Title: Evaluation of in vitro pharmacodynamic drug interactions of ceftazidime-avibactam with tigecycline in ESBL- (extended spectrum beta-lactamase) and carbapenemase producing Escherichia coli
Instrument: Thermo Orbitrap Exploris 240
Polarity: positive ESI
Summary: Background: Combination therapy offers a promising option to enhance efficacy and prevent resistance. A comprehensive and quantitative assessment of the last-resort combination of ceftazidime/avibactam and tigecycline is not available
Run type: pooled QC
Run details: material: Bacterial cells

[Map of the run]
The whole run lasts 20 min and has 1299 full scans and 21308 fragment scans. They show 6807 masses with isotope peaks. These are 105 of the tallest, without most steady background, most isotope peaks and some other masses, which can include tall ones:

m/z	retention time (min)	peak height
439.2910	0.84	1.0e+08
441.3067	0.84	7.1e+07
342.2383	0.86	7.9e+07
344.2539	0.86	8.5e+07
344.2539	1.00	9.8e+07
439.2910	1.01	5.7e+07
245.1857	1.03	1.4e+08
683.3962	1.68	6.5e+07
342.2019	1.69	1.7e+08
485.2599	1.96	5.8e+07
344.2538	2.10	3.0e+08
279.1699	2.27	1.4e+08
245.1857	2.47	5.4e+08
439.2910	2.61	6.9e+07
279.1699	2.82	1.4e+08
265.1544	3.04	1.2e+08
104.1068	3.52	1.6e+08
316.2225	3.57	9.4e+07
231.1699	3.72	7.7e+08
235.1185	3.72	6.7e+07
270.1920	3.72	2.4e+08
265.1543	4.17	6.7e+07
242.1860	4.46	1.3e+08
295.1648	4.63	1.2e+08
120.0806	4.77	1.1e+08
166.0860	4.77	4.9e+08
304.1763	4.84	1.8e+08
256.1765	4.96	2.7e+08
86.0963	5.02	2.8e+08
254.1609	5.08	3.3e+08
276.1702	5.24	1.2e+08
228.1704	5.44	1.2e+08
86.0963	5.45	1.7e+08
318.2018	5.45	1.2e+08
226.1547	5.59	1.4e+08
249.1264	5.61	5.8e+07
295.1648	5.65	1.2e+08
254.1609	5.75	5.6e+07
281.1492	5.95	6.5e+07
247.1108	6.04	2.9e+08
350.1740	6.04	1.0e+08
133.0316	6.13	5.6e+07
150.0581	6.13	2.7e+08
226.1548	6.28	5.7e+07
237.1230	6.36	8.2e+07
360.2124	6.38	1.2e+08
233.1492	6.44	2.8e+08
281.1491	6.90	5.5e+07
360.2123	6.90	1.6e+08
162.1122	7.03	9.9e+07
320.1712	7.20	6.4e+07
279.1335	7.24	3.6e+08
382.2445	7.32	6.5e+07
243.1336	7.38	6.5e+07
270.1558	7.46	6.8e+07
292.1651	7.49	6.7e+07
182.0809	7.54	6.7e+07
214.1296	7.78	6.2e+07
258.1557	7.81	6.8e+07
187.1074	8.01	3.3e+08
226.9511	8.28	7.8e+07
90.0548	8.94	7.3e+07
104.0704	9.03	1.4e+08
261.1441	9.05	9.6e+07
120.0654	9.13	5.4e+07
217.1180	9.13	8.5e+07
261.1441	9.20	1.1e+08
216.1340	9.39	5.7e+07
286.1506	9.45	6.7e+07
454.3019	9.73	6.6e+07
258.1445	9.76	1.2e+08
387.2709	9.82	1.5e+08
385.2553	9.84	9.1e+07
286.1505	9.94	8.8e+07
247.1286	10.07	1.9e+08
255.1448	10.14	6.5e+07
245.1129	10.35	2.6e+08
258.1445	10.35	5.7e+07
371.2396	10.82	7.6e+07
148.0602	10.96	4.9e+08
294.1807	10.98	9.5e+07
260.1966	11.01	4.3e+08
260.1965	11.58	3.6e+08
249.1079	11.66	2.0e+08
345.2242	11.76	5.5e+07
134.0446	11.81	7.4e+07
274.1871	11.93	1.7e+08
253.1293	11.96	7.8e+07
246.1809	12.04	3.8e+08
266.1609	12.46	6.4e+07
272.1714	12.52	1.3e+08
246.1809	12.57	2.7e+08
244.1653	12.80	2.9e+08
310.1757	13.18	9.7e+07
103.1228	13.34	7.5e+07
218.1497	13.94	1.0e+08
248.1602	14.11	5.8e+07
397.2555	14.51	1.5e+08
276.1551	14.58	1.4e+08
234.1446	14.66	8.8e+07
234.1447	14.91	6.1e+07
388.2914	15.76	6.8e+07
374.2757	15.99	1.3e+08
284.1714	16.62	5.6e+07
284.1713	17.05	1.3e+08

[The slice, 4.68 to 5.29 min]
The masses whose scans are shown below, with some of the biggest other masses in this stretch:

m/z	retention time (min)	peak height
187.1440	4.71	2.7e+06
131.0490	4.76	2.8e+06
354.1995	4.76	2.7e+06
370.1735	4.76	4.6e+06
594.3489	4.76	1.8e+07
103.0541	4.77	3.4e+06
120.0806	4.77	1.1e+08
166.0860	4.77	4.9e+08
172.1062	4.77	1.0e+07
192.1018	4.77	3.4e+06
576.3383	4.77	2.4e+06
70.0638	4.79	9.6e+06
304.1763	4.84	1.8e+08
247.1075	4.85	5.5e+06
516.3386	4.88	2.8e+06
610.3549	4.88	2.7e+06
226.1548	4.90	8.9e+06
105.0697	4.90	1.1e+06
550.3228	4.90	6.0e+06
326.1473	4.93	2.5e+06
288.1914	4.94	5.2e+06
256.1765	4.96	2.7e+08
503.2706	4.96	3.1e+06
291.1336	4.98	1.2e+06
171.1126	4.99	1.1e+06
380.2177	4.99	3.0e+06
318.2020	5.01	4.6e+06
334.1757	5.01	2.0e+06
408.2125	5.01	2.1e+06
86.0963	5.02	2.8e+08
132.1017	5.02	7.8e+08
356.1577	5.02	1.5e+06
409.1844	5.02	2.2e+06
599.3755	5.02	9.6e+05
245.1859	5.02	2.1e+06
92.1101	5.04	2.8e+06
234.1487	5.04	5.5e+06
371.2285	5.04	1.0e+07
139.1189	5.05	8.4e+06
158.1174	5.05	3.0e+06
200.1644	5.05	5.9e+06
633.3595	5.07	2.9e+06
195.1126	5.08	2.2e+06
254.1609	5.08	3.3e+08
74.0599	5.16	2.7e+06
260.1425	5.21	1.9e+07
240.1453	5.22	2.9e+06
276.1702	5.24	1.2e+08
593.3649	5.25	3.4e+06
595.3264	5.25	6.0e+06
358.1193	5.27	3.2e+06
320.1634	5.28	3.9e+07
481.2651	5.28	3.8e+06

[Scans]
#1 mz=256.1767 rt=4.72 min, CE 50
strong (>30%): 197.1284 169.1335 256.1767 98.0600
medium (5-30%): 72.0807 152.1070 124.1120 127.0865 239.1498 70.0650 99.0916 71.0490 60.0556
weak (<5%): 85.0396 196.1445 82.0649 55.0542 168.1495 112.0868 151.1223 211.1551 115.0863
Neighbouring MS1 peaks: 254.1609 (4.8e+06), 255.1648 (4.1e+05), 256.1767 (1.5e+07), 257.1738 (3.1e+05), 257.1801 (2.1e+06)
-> C11H22N5O2+; most likely C11H21N5O2 as [M+H]+. No structure assigned. (p = 0.99). Likely class: Carboxylic acids and derivatives.
Peaks:
m/z 70.0650 C4H8N+ (C7H14N4O2 lost)
m/z 71.0490 C4H7O+ (C7H15N5O lost)
m/z 72.0807 C4H10N+ (C7H12N4O2 lost)
m/z 98.0600 C5H8NO+ (C6H14N4O lost)
m/z 99.0916 C5H11N2+ (C6H11N3O2 lost)
m/z 124.1120 C8H14N+ (C3H8N4O2 lost)
m/z 127.0865 C6H11N2O+ (C5H11N3O lost)
m/z 152.1070 C9H14NO+ (C2H8N4O lost)
m/z 169.1335 C9H17N2O+ (C2H5N3O lost)
m/z 197.1284 C10H17N2O2+ (CH5N3 lost)
m/z 239.1498 C11H19N4O2+ (NH3 lost)
m/z 256.1767 C11H22N5O2+ precursor
Ranked candidates for C11H21N5O2 [M+H]+:
20% CC(C)C1NC(=O)C(CCCNC(=N)N)NC1=O (in silico)
80% something else

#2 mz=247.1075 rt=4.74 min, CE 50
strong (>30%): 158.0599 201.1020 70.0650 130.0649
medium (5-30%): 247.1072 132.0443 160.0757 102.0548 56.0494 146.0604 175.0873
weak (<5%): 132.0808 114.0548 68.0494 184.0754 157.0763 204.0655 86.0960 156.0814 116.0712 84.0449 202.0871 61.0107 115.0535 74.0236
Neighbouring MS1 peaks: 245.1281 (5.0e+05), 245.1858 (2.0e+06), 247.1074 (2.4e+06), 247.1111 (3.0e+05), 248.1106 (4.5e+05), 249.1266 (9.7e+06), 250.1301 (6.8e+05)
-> C13H15N2O3+; most likely C13H14N2O3 as [M+H]+. No structure assigned. (p = 0.97). Likely class: Carboxylic acids and derivatives.
Peaks:
m/z 56.0494 C3H6N+ (C10H9NO3 lost)
m/z 70.0650 C4H8N+ (C9H7NO3 lost)
m/z 102.0548 C4H8NO2+ (C9H7NO lost)
m/z 114.0548 C5H8NO2+ (C8H7NO lost)
m/z 130.0649 C9H8N+ (C4H7NO3 lost)
m/z 132.0443 C8H6NO+ (C5H9NO2 lost)
m/z 132.0808 C9H10N+ (C4H5NO3 lost)
m/z 146.0604 C9H8NO+ (C4H7NO2 lost)
m/z 158.0599 C10H8NO+ (C3H7NO2 lost)
m/z 160.0757 C10H10NO+ (C3H5NO2 lost)
m/z 175.0873 C10H11N2O+ (C3H4O2 lost)
m/z 201.1020 C12H13N2O+ (CH2O2 lost)
m/z 247.1072 C13H15N2O3+ precursor
Ranked candidates for C13H14N2O3 [M+H]+:
10% CC1NC(C(=O)O)CC12C(=O)Nc1ccccc12 (in silico)
3% CC1NC(C)C2(OC1=O)C(=O)Nc1ccccc12 (in silico)
87% something else

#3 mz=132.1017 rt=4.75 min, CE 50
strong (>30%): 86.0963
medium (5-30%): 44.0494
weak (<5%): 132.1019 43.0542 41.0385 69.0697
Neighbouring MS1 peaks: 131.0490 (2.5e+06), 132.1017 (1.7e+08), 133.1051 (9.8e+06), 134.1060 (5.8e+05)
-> Level 3: C6H13NO2 | [M+H]+ | Leucine or isomer | C(C)(C)CC(N)C(=O)O Alternative with the same formula: Norleucine (CCCCC(N)C(=O)O). Belongs to Organic acids and derivatives / Carboxylic acids and derivatives.
Peaks:
m/z 41.0385 C3H5+ (C3H9NO2 lost)
m/z 43.0542 C3H7+ (C3H7NO2 lost)
m/z 44.0494 C2H6N+ (C4H8O2 lost)
m/z 69.0697 C5H9+ (CH5NO2 lost)
m/z 86.0963 C5H12N+ (CH2O2 lost)
m/z 132.1019 C6H14NO2+ precursor

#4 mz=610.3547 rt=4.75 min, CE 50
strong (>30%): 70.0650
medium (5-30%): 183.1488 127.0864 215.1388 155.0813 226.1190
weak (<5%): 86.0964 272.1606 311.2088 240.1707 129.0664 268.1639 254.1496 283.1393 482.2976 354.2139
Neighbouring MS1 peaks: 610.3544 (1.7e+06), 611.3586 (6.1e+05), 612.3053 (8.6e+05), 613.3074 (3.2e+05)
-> The ion is C28H48N7O8+. (p = 0.98). Likely class: Polypeptides.
Peaks:
m/z 70.0650 C4H8N+
m/z 127.0864 C6H11N2O+
m/z 155.0813 C7H11N2O2+
m/z 183.1488 C10H19N2O+
m/z 215.1388 C10H19N2O3+
m/z 226.1190 C10H16N3O3+

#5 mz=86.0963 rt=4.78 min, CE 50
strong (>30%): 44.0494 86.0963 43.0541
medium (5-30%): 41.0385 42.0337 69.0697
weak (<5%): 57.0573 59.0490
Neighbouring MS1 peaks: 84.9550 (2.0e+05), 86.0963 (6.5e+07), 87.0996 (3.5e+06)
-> Appears at about the same time as scan 3, whose fragments include this mass, so it may be a piece formed before the scan. From this scan alone: The ion is C5H12N+. Possibly formed in the source. (p = 1.00).
Peaks:
m/z 41.0385 C3H5+ (C2H7N lost)
m/z 42.0337 C2H4N+ (C3H8 lost)
m/z 43.0541 C3H7+ (C2H5N lost)
m/z 44.0494 C2H6N+ (C3H6 lost)
m/z 69.0697 C5H9+ (NH3 lost)
m/z 86.0963 C5H12N+ precursor

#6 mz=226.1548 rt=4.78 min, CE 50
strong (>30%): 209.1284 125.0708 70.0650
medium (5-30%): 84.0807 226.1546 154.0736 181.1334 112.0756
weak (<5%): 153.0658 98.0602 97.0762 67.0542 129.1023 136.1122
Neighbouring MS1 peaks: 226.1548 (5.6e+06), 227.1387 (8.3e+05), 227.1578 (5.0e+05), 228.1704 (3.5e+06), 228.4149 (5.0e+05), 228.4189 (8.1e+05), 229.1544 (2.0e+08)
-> C11H20N3O2+; most likely C11H19N3O2 as [M+H]+. No structure assigned. (p = 0.83). Likely class: Carboxylic acids and derivatives.
Peaks:
m/z 70.0650 C4H8N+ (C7H12N2O2 lost)
m/z 84.0807 C5H10N+ (C6H10N2O2 lost)
m/z 112.0756 C6H10NO+ (C5H10N2O lost)
m/z 125.0708 C6H9N2O+ (C5H11NO lost)
m/z 154.0736 C7H10N2O2+•
m/z 181.1334 C10H17N2O+ (CH3NO lost)
m/z 209.1284 C11H17N2O2+ (NH3 lost)
m/z 226.1546 C11H20N3O2+ precursor

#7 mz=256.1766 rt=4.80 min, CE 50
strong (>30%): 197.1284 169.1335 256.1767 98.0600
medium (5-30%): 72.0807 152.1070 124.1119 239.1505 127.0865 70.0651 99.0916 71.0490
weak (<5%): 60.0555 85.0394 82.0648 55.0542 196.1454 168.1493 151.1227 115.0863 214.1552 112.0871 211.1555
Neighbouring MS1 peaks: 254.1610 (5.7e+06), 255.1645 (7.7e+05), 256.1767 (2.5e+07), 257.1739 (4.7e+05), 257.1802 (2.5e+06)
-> C11H22N5O2+; most likely C11H21N5O2 as [M+H]+. No structure assigned. (p = 0.99). Likely class: Carboxylic acids and derivatives.
Peaks:
m/z 70.0651 C4H8N+ (C7H14N4O2 lost)
m/z 71.0490 C4H7O+ (C7H15N5O lost)
m/z 72.0807 C4H10N+ (C7H12N4O2 lost)
m/z 98.0600 C5H8NO+ (C6H14N4O lost)
m/z 99.0916 C5H11N2+ (C6H11N3O2 lost)
m/z 124.1119 C8H14N+ (C3H8N4O2 lost)
m/z 127.0865 C6H11N2O+ (C5H11N3O lost)
m/z 152.1070 C9H14NO+ (C2H8N4O lost)
m/z 169.1335 C9H17N2O+ (C2H5N3O lost)
m/z 197.1284 C10H17N2O2+ (CH5N3 lost)
m/z 239.1505 C11H19N4O2+ (NH3 lost)
m/z 256.1767 C11H22N5O2+ precursor
Ranked candidates for C11H21N5O2 [M+H]+:
20% CC(C)C1NC(=O)C(CCCNC(=N)N)NC1=O (in silico)
80% something else

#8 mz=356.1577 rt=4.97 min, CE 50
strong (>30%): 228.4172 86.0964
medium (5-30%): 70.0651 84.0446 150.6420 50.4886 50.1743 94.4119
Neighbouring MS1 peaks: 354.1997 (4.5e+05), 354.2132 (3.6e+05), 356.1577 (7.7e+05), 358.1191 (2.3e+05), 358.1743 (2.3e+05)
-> The ion is C17H23N3NaO4+. This ion alone may not settle the call. Some main peaks are unassigned, so the spectrum may be mixed.

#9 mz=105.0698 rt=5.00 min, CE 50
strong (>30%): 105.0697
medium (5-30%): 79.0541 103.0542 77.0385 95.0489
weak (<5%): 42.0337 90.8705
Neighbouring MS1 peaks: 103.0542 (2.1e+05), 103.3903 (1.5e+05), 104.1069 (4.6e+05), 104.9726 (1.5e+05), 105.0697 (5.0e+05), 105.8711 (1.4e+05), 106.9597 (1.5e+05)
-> The ion is C8H9+. Possibly formed in the source. (p = 1.00).
Peaks:
m/z 77.0385 C6H5+ (C2H4 lost)
m/z 79.0541 C6H7+ (C2H2 lost)
m/z 105.0697 C8H9+ precursor

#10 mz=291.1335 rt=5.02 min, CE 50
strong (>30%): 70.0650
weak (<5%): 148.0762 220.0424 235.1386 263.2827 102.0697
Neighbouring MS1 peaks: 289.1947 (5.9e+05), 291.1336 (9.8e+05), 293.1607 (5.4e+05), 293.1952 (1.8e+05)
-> The ion is C15H19N2O4+. (p = 0.92).
Peaks:
m/z 70.0650 C4H8N+
m/z 148.0762 C9H10NO+ (C6H9NO3 lost)
Ranked candidates:
17% O=C(O)CNC(=O)C1CCCN1C(=O)Cc1ccccc1 as [M+H]+
3% (4-methyl-2-oxochromen-7-yl) (2R)-pyrrolidine-2-carboxylate, Cc1cc(=O)oc2cc(OC(=O)C3CCCN3)ccc12 as [M+NH4]+
80% something else

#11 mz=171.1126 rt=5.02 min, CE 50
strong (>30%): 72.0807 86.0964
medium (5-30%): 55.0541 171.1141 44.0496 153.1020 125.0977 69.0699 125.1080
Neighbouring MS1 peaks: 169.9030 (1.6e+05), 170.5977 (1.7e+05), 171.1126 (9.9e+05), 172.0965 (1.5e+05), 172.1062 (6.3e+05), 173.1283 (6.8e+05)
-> The ion is C8H15N2O2+. (p = 1.00).
Peaks:
m/z 44.0496 C2H6N+ (C6H9NO2 lost)
m/z 55.0541 C4H7+ (C4H8N2O2 lost)
m/z 69.0699 C5H9+ (C3H6N2O2 lost)
m/z 72.0807 C4H10N+ (C4H5NO2 lost)
m/z 86.0964 C5H12N+ (C3H3NO2 lost)
m/z 125.1080 C7H13N2+ (CH2O2 lost)
m/z 153.1020 C8H13N2O+ (H2O lost)
m/z 171.1141 C8H15N2O2+ precursor

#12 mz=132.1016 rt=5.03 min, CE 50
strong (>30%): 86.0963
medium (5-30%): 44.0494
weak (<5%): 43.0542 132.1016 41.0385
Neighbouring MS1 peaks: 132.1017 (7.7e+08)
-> The ion is C6H14NO2+. (p = 1.00). Likely class: Carboxylic acids and derivatives. Possibly formed in the source.
Peaks:
m/z 44.0494 C2H6N+ (C4H8O2 lost)
m/z 86.0963 C5H12N+ (CH2O2 lost)
m/z 132.1016 C6H14NO2+ precursor

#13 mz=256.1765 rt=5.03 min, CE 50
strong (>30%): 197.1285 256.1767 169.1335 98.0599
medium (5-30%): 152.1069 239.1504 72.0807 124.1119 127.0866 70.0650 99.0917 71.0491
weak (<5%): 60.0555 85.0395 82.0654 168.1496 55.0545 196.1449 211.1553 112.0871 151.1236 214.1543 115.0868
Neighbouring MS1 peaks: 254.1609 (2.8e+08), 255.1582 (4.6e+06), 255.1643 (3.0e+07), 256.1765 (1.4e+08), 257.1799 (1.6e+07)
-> The ion is C11H22N5O2+. (p = 0.99). Likely class: Carboxylic acids and derivatives.
Peaks:
m/z 70.0650 C4H8N+ (C7H14N4O2 lost)
m/z 71.0491 C4H7O+ (C7H15N5O lost)
m/z 72.0807 C4H10N+ (C7H12N4O2 lost)
m/z 98.0599 C5H8NO+ (C6H14N4O lost)
m/z 99.0917 C5H11N2+ (C6H11N3O2 lost)
m/z 124.1119 C8H14N+ (C3H8N4O2 lost)
m/z 127.0866 C6H11N2O+ (C5H11N3O lost)
m/z 152.1069 C9H14NO+ (C2H8N4O lost)
m/z 169.1335 C9H17N2O+ (C2H5N3O lost)
m/z 197.1285 C10H17N2O2+ (CH5N3 lost)
m/z 239.1504 C11H19N4O2+ (NH3 lost)
m/z 256.1767 C11H22N5O2+ precursor

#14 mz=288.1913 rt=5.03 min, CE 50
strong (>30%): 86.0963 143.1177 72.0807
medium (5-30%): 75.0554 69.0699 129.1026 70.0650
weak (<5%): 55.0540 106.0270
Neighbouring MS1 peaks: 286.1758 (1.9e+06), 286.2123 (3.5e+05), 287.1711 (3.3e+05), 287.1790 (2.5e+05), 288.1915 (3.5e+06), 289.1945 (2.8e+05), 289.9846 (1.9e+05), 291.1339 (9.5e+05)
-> C13H26N3O4+; most likely C13H25N3O4 as [M+H]+. No structure assigned. (p = 0.96).
Peaks:
m/z 55.0540 C4H7+
m/z 69.0699 C5H9+
m/z 70.0650 C4H8N+
m/z 72.0807 C4H10N+
m/z 75.0554 C2H7N2O+
m/z 86.0963 C5H12N+
m/z 129.1026 C6H13N2O+ (C7H13NO3 lost)
m/z 143.1177 C7H15N2O+ (C6H11NO3 lost)
Ranked candidates for C13H25N3O4 [M+H]+:
23% Gly-Ile-Val, CCC(C)C(NC(=O)CN)C(=O)NC(C(=O)O)C(C)C
7% Gly-Leu-Val, CC(C)CC(NC(=O)CN)C(=O)NC(C(=O)O)C(C)C
70% something else

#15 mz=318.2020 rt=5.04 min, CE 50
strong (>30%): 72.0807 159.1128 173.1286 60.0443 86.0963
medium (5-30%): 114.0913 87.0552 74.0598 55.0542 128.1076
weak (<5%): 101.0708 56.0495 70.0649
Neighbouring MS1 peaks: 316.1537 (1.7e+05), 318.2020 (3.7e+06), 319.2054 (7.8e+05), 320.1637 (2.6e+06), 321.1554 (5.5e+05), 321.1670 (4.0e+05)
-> C14H28N3O5+; most likely C14H27N3O5 as [M+H]+. No structure assigned. (p = 1.00). Likely class: Carboxylic acids and derivatives.
Peaks:
m/z 55.0542 C4H7+
m/z 56.0495 C3H6N+
m/z 60.0443 C2H6NO+
m/z 72.0807 C4H10N+
m/z 74.0598 C3H8NO+
m/z 86.0963 C5H12N+
m/z 87.0552 C3H7N2O+
m/z 101.0708 C4H9N2O+
m/z 114.0913 C6H12NO+
m/z 128.1076 C7H14NO+ (C7H14N2O4 lost)
m/z 159.1128 C7H15N2O2+ (C7H13NO3 lost)
m/z 173.1286 C8H17N2O2+ (C6H11NO3 lost)
Ranked candidates for C14H27N3O5 [M+H]+:
12% Ser-Val-Leu, CC(C)CC(NC(=O)C(NC(=O)C(N)CO)C(C)C)C(=O)O
6% Ser-Leu-Val, CC(C)CC(NC(=O)C(N)CO)C(=O)NC(C(=O)O)C(C)C
4% Ser-Val-Ile, CCC(C)C(NC(=O)C(NC(=O)C(N)CO)C(C)C)C(=O)O
78% something else

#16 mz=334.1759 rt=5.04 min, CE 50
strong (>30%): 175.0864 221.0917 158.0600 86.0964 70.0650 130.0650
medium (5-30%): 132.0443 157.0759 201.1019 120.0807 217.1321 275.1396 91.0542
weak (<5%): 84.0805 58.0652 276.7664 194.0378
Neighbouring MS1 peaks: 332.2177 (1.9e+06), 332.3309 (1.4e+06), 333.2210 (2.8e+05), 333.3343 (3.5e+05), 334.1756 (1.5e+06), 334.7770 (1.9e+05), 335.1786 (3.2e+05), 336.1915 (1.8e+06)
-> C17H24N3O4+; most likely C17H23N3O4 as [M+H]+. No structure assigned. (p = 0.88). Likely class: Carboxylic acids and derivatives.
Peaks:
m/z 70.0650 C4H8N+
m/z 86.0964 C5H12N+
m/z 91.0542 C7H7+
m/z 120.0807 C8H10N+
m/z 130.0650 C9H8N+
m/z 132.0443 C8H6NO+
m/z 157.0759 C10H9N2+ (C7H15NO4 lost)
m/z 158.0600 C10H8NO+ (C7H16N2O3 lost)
m/z 175.0864 C10H11N2O+ (C7H13NO3 lost)
m/z 201.1019 C12H13N2O+ (C5H11NO3 lost)
m/z 221.0917 C11H13N2O3+ (C6H11NO lost)
m/z 275.1396 C15H19N2O3+ (C2H5NO lost)
Ranked candidates for C17H23N3O4 [M+H]+:
11% CC(C)CC(NC(=O)C(N)CC1C(=O)Nc2ccccc21)C(=O)O
3% CC(C)CC(N)C(=O)NC(CC1C(=O)Nc2ccccc21)C(=O)O (in silico)
86% something else

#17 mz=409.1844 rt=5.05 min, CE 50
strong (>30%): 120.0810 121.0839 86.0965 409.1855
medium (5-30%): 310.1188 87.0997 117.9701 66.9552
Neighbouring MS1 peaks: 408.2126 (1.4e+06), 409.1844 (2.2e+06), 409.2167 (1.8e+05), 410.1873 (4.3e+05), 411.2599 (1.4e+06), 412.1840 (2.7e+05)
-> C17H30KN4O5+; most likely C17H30N4O5 as [M+K]+. No structure assigned. (p = 0.92). Likely class: Polypeptides. This ion alone may not settle the call.
Peaks:
m/z 86.0965 C5H12N+
m/z 120.0810 C8H10N+
m/z 310.1188 C15H19KN4O+•
m/z 409.1855 C17H30KN4O5+ precursor

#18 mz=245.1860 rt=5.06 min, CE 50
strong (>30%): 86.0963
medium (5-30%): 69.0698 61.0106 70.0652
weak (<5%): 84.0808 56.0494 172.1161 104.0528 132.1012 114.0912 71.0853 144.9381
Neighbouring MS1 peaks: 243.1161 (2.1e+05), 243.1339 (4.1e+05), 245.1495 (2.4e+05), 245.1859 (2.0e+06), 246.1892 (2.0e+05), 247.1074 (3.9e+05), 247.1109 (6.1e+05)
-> C12H25N2O3+; most likely C12H24N2O3 as [M+H]+. No structure assigned. (p = 0.98). Likely class: Carboxylic acids and derivatives.
Peaks:
m/z 69.0698 C5H9+ (C7H16N2O3 lost)
m/z 70.0652 C4H8N+ (C8H17NO3 lost)
m/z 86.0963 C5H12N+ (C7H13NO3 lost)

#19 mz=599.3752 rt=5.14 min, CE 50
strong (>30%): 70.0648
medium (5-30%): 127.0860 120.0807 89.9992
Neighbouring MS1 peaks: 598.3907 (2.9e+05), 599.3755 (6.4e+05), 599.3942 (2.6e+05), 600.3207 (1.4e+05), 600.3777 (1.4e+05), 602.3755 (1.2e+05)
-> Best ion formula, uncertain: C28H51N6O8+. A better scan would help confirm this. (p = 0.71).
Peaks:
m/z 70.0648 C4H8N+
m/z 120.0807 C8H10N+
m/z 127.0860 C6H11N2O+

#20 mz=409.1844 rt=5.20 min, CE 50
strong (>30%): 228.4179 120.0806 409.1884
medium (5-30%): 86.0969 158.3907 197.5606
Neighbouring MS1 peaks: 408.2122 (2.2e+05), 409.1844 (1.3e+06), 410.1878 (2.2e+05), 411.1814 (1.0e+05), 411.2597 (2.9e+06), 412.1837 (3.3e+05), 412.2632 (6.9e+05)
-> The ion is C17H30KN4O5+. This ion alone may not settle the call. Some main peaks are unassigned, so the spectrum may be mixed.

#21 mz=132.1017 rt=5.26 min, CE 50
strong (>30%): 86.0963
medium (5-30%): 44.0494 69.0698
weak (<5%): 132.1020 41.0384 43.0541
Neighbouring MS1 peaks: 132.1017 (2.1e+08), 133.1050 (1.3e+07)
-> Tentative: Leucine (C6H13NO2, [M+H]+), CC(C)CC(N)C(=O)O, or a close isomer. Ambiguous: Norleucine (CCCCC(N)C(=O)O) fits too. Belongs to Carboxylic acids and derivatives.
Peaks:
m/z 41.0384 C3H5+ (C3H9NO2 lost)
m/z 43.0541 C3H7+ (C3H7NO2 lost)
m/z 44.0494 C2H6N+ (C4H8O2 lost)
m/z 69.0698 C5H9+ (CH5NO2 lost)
m/z 86.0963 C5H12N+ (CH2O2 lost)
m/z 132.1020 C6H14NO2+ precursor

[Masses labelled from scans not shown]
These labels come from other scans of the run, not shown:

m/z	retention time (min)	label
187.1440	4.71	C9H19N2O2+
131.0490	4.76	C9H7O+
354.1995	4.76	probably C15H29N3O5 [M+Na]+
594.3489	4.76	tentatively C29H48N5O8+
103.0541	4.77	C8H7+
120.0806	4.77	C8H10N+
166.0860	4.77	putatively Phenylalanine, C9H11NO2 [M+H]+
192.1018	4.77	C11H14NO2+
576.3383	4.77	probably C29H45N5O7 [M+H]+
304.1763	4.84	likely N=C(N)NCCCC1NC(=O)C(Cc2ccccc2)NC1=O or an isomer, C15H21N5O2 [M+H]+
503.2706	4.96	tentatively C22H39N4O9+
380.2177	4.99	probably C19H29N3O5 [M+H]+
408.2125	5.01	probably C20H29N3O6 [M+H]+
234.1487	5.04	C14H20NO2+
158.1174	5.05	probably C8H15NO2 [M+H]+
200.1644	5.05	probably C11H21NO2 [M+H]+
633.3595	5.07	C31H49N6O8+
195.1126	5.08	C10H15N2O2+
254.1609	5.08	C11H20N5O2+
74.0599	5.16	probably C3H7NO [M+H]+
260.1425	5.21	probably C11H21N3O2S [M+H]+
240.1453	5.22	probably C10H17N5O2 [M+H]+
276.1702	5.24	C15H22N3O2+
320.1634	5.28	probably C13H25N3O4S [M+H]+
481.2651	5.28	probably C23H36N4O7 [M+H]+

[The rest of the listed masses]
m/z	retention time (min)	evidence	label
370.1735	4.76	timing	probably [M+K]+ of the molecule that gives 354.1995 (C15H29N3O5)
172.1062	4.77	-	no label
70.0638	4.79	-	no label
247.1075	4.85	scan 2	probably C13H14N2O3 [M+H]+
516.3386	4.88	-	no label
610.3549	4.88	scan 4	C28H48N7O8+
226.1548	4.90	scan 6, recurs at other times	probably C11H19N3O2 [M+H]+ (perhaps background, or a peak's tail)
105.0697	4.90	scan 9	C8H9+
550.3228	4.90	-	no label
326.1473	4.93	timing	probably [M+K]+ of the molecule that gives 288.1914 (C13H25N3O4)
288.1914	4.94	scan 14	probably C13H25N3O4 [M+H]+
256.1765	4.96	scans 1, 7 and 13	probably C11H21N5O2 [M+H]+
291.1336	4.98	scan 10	C15H19N2O4+
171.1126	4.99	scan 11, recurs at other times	C8H15N2O2+ (perhaps background, or a peak's tail)
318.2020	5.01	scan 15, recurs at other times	probably C14H27N3O5 [M+H]+ (perhaps background, or a peak's tail)
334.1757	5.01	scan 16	probably C17H23N3O4 [M+H]+
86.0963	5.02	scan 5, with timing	C5H12N+, probably an in-source fragment of the molecule that gives 132.1017 (tentatively Leucine or an isomer)
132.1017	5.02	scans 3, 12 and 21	tentatively Leucine or an isomer, C6H13NO2 [M+H]+
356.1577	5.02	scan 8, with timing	probably [M+Na]+ of the molecule that gives 334.1757 (C17H23N3O4)
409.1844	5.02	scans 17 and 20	probably C17H30N4O5 [M+K]+
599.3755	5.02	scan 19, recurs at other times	tentatively C28H51N6O8+ (perhaps background, or a peak's tail)
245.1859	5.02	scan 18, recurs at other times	probably C12H24N2O3 [M+H]+ (perhaps background, or a peak's tail)
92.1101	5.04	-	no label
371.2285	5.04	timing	probably [M+H]+ of the molecule that gives 409.1844 (C17H30N4O5)
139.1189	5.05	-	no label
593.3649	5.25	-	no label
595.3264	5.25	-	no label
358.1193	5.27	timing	probably [M+K]+ of the molecule that gives 320.1634 (C13H25N3O4S)

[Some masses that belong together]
- At 4.76 min, 2 masses probably come from one molecule, C15H29N3O5: 354.1995 [M+Na]+ and 370.1735 [M+K]+.
- At 4.94 min, 2 masses probably come from one molecule, C13H25N3O4: 288.1914 [M+H]+ and 326.1473 [M+K]+.
- At 5.01 min, 2 masses probably come from one molecule, C17H23N3O4: 334.1757 [M+H]+ and 356.1577 [M+Na]+.
- At 5.02 min, 2 masses probably come from one molecule, tentatively Leucine or an isomer (C6H13NO2): 132.1017 [M+H]+ and 86.0963 fragment.
- At 5.02 min, 2 masses probably come from one molecule, C17H30N4O5: 409.1844 [M+K]+ and 371.2285 [M+H]+.
- At 5.28 min, 2 masses probably come from one molecule, C13H25N3O4S: 320.1634 [M+H]+ and 358.1193 [M+K]+.